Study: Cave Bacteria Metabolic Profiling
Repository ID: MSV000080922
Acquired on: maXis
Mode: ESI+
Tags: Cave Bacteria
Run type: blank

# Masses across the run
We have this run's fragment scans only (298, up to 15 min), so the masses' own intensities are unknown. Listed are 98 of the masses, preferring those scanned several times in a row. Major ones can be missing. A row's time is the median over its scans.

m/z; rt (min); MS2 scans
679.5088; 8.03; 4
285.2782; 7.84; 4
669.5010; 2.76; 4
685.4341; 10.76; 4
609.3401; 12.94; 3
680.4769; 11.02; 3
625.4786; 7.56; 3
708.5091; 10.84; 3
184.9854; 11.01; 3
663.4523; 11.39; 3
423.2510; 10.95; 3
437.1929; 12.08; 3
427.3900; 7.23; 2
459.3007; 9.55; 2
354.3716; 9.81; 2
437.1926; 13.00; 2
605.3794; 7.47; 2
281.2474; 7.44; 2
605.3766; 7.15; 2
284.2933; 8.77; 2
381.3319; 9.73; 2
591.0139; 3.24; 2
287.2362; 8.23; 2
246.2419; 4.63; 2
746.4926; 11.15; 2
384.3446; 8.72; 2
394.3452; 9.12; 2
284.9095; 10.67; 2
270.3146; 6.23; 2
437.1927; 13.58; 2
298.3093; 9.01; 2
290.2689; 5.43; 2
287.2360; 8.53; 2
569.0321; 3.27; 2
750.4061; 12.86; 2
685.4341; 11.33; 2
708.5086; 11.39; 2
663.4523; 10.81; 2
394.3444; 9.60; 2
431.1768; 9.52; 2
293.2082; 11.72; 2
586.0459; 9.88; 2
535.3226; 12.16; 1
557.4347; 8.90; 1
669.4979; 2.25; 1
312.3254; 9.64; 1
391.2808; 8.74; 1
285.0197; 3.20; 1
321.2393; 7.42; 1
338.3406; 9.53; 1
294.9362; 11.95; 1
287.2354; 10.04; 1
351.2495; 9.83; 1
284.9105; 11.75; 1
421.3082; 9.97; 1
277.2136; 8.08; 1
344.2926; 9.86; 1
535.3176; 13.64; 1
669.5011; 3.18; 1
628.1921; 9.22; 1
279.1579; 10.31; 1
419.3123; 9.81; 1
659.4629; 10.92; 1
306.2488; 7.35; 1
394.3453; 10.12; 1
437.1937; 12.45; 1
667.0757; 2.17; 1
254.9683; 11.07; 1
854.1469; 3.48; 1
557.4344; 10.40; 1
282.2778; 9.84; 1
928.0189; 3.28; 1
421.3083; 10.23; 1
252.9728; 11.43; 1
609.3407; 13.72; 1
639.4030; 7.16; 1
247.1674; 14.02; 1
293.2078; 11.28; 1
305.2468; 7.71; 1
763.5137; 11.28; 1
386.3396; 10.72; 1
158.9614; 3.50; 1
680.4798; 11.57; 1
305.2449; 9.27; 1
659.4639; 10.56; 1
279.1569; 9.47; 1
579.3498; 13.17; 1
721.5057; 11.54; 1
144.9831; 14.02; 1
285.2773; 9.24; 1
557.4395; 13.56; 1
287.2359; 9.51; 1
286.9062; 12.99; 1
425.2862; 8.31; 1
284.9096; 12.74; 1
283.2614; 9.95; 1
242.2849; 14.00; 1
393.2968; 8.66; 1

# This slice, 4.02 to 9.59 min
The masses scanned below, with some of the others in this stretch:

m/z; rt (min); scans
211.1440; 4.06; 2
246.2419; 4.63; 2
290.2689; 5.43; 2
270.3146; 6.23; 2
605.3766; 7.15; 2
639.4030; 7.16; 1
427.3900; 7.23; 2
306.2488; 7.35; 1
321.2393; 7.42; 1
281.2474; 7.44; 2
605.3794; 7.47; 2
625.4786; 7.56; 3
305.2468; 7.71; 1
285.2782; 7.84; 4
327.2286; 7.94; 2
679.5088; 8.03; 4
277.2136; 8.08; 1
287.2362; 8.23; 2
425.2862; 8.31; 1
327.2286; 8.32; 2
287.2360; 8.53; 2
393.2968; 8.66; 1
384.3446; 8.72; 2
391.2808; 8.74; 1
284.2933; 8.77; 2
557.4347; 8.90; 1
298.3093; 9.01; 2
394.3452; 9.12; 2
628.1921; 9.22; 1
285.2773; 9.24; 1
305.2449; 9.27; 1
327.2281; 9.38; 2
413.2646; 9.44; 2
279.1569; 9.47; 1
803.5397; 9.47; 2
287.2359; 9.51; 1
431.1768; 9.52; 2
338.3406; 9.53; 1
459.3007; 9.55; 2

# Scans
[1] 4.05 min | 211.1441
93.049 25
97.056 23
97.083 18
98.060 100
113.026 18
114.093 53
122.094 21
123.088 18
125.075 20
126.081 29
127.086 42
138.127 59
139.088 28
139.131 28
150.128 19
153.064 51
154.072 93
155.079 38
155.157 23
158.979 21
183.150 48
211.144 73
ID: [M+H]+ of C11H18N2O2; a weak lead is Cyclo(proline-leucine), CC(C)CC1NC(=O)C2CCCN2C1=O or something close to it. Much of the strong signal is not assigned to this ion.

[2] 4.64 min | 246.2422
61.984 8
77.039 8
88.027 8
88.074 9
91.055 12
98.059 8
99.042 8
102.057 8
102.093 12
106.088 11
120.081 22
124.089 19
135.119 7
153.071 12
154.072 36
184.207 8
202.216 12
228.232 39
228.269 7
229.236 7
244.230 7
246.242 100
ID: Tentative composition C14H32NO2+.

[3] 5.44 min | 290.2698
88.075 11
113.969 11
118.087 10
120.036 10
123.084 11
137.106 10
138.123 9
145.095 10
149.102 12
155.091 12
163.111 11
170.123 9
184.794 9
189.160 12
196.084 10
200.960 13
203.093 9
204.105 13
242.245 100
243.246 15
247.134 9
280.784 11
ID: Tentative composition C16H36NO3+. A better scan would help confirm this.

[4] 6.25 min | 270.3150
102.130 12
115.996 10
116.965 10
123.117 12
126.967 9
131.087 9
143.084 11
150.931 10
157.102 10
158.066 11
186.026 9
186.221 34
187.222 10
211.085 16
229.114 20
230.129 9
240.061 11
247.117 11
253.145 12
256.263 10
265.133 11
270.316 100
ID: Tentative composition C18H40N+.

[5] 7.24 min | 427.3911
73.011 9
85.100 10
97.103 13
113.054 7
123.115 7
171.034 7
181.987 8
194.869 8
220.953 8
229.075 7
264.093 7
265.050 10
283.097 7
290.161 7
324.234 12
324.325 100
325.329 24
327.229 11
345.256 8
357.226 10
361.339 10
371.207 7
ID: Tentative composition C25H51N2O3+.
Peak formulas, by exact mass: 85.100: C6H13+; 97.103: C7H13+; 324.325: C21H42NO+; 361.339: C20H45N2O3+
Possible structures for C25H50N2O3 [M+H]+ (probability): carboxymethyl-dimethyl-[3-(octadecanoylamino)propyl]azanium, CCCCCCCCCCCCCCCCCC(=O)NCCC[N+](C)(C)CC(=O)[O-] (0.45); something else (0.55)

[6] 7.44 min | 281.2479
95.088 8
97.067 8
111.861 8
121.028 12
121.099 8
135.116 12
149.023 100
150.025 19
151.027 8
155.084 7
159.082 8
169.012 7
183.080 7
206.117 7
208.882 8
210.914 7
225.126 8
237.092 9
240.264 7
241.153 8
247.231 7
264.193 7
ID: Tentative composition C18H33O2+. A better scan would help confirm this. Much of the strong signal is not assigned to this ion.

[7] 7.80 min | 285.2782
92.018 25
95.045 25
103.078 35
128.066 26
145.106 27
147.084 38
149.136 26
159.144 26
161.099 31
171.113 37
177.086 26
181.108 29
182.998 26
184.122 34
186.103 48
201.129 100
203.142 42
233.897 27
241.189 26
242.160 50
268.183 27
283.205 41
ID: Tentative composition C18H37O2+. A better scan would help confirm this. Much of the strong signal is not assigned to this ion.

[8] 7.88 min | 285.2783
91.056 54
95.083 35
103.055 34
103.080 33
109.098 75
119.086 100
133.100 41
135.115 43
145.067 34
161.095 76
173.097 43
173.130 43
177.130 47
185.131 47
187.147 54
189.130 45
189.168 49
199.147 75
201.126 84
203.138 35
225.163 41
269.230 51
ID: Tentative composition C18H37O2+. A better scan would help confirm this. Much of the strong signal is not assigned to this ion.

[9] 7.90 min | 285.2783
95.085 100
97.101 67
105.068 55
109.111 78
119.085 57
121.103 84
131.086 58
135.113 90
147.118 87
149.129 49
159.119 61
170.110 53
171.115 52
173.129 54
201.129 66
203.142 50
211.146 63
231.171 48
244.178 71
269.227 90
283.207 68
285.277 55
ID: Tentative composition C18H37O2+.

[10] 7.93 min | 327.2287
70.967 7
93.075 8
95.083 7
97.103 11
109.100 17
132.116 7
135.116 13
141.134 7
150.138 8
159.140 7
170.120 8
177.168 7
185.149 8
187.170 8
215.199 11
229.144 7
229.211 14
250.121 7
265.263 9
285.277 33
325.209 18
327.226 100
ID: The ion is C20H32NaO2+. This ion alone may not settle the call.

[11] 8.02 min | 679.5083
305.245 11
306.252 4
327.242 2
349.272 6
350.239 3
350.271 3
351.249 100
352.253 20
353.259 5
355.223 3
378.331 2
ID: Ranked ion formulas (unconfirmed): C35H71N2O10+, score 0.17. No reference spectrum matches.

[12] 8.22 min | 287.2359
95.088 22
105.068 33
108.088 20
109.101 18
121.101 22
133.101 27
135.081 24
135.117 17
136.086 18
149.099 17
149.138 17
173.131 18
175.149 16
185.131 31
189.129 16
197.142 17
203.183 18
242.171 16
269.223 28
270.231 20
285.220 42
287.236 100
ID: The ion is C20H31O+.

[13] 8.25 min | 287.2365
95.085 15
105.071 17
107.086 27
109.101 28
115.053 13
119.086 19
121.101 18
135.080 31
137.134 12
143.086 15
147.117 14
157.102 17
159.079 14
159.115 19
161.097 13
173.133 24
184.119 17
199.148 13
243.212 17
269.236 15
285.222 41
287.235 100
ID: Ion C20H31O+, likely [M+H]+ of C20H30O; structure open.
Peak formulas, by exact mass: 95.085: C7H11+; 105.071: C8H9+; 107.086: C8H11+; 109.101: C8H13+; 115.053: C9H7+; 119.086: C9H11+; 121.101: C9H13+; 135.080: C9H11O+; 137.134: C10H17+; 143.086: C11H11+; 147.117: C11H15+; 157.102: C12H13+; 159.079: C11H11O+; 159.115: C12H15+; 161.097: C11H13O+; 173.133: C13H17+; 199.148: C15H19+; 243.212: C18H27+; 287.235: C20H31O+ precursor

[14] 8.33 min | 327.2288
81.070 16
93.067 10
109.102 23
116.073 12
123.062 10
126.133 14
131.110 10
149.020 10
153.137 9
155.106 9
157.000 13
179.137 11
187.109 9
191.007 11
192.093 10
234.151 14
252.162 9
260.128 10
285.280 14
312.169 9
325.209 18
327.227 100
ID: Tentative composition C17H31N2O4+. The call may need more than this one scan.

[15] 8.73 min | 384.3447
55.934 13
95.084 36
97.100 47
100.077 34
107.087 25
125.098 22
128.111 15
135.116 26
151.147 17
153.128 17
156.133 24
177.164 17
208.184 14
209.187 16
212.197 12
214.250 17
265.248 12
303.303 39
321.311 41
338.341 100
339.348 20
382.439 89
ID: Tentative composition C23H46NO3+. A better scan would help confirm this.
Peak formulas, by exact mass: 95.084: C7H11+; 97.100: C7H13+; 100.077: C5H10NO+; 107.087: C8H11+; 125.098: C8H13O+; 135.116: C10H15+; 151.147: C11H19+; 153.128: C10H17O+; 177.164: C13H21+; 303.303: C22H39+; 338.341: C22H44NO+

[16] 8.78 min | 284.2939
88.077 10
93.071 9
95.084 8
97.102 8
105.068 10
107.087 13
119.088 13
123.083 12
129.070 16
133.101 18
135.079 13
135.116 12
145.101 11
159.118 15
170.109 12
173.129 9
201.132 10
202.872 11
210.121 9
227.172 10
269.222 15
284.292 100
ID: Tentative composition C18H38NO+.

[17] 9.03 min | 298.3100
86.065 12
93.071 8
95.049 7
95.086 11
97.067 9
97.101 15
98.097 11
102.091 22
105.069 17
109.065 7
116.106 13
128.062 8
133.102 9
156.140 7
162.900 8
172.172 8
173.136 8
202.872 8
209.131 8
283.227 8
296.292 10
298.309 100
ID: Tentative composition C19H40NO+.

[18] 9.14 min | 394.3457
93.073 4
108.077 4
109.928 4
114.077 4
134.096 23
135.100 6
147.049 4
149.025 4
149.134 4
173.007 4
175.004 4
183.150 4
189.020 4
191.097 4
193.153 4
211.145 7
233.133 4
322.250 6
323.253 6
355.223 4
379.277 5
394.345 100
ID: Likely DODPA, CC(C)(C)CC(C)(C)c1ccc(Nc2ccc(C(C)(C)CC(C)(C)C)cc2)cc1 (C28H43N, [M+H]+).

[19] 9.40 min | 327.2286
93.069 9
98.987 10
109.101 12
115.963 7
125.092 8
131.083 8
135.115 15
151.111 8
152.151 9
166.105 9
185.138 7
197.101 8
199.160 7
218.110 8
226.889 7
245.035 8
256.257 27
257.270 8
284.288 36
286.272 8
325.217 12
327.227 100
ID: Tentative composition C20H32NaO2+. This ion alone may not settle the call.

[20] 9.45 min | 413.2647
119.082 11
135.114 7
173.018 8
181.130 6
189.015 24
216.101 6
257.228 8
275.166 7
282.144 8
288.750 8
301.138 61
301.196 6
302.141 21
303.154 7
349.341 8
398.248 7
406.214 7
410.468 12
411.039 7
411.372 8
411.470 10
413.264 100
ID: Ion C24H38NaO4+, likely [M+Na]+ of C24H38O4; structure open. Class: Benzene and substituted derivatives. A better scan would help confirm this.
Peak formulas, by exact mass: 189.015: C8H6NaO4+; 257.228: C19H29+; 275.166: C17H23O3+; 301.138: C16H22NaO4+; 303.154: C16H24NaO4+; 413.264: C24H38NaO4+ precursor
Possible structures for C24H38O4 [M+Na]+ (probability): Dioctyl Phthalate, CCCCCCCCOC(=O)c1ccccc1C(=O)OCCCCCCCC (0.12); Diisooctyl phthalate, CC(C)CCCCCOC(=O)c1ccccc1C(=O)OCCCCCC(C)C (0.06); CCCCCCC(C)OC(=O)c1ccccc1C(=O)OC(C)CCCCCC (0.03); something else (0.79)

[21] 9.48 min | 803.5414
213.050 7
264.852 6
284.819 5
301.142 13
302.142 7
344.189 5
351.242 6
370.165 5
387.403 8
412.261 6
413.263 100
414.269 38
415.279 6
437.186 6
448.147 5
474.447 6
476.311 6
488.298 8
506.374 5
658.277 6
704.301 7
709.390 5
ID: Appears at about the same time as scan 20, and the two masses fit one molecule, C24H38O4, as [M+Na]+ there and [2M+Na]+ here. So this ion is probably C48H76NaO8+.
Peak formulas, by exact mass: 351.242: C17H35O7+; 387.403: C28H51+; 413.263: C24H38NaO4+; 415.279: C24H40NaO4+

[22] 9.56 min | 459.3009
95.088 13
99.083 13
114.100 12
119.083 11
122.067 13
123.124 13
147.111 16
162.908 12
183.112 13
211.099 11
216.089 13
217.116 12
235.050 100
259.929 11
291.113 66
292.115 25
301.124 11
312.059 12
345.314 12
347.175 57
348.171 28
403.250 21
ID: The ion is C28H44O3P+. A better scan would help confirm this.

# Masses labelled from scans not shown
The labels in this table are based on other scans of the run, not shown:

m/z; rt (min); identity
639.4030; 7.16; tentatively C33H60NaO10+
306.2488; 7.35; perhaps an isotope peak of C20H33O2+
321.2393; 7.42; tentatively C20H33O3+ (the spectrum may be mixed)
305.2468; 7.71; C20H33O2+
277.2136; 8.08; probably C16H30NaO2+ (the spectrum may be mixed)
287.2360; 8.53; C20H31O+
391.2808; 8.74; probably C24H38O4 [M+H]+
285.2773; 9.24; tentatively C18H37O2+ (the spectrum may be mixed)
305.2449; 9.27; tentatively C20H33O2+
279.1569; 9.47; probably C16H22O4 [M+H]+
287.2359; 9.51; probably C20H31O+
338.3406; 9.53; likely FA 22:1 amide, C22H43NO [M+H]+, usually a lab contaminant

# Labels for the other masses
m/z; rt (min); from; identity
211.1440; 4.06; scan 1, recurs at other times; tentatively Cyclo(proline-leucine) or an isomer, C11H18N2O2 [M+H]+ (the spectrum may be mixed) (perhaps background, or a peak's tail)
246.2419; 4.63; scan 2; tentatively C14H32NO2+
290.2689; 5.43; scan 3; tentatively C16H36NO3+
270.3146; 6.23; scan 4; tentatively C18H40N+
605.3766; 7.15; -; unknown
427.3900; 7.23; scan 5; tentatively C25H51N2O3+
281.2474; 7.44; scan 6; tentatively C18H33O2+ (the spectrum may be mixed)
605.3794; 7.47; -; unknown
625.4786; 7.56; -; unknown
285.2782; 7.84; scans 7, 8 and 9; tentatively C18H37O2+ (the spectrum may be mixed)
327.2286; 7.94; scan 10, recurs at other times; probably C20H32NaO2+ (perhaps background, or a peak's tail)
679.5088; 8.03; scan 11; unknown
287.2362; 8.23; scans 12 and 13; probably C20H30O [M+H]+
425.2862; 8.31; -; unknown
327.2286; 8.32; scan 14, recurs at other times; tentatively C17H31N2O4+ (perhaps background, or a peak's tail)
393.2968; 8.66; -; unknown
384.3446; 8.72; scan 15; tentatively C23H46NO3+
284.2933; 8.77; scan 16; tentatively C18H38NO+
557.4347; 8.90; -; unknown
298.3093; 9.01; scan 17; tentatively C19H40NO+
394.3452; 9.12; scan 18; likely DODPA, C28H43N [M+H]+, usually a lab contaminant
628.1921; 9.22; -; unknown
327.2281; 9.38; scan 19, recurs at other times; tentatively C20H32NaO2+ (perhaps background, or a peak's tail)
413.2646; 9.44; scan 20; probably C24H38O4 [M+Na]+
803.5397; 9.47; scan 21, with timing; probably [2M+Na]+ of the molecule that gives 413.2646 (C24H38O4)
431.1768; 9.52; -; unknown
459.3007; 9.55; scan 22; probably C28H44O3P+

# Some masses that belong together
- At 9.44 min, 2 masses probably come from one molecule, C24H38O4: 413.2646 [M+Na]+ and 803.5397 [2M+Na]+.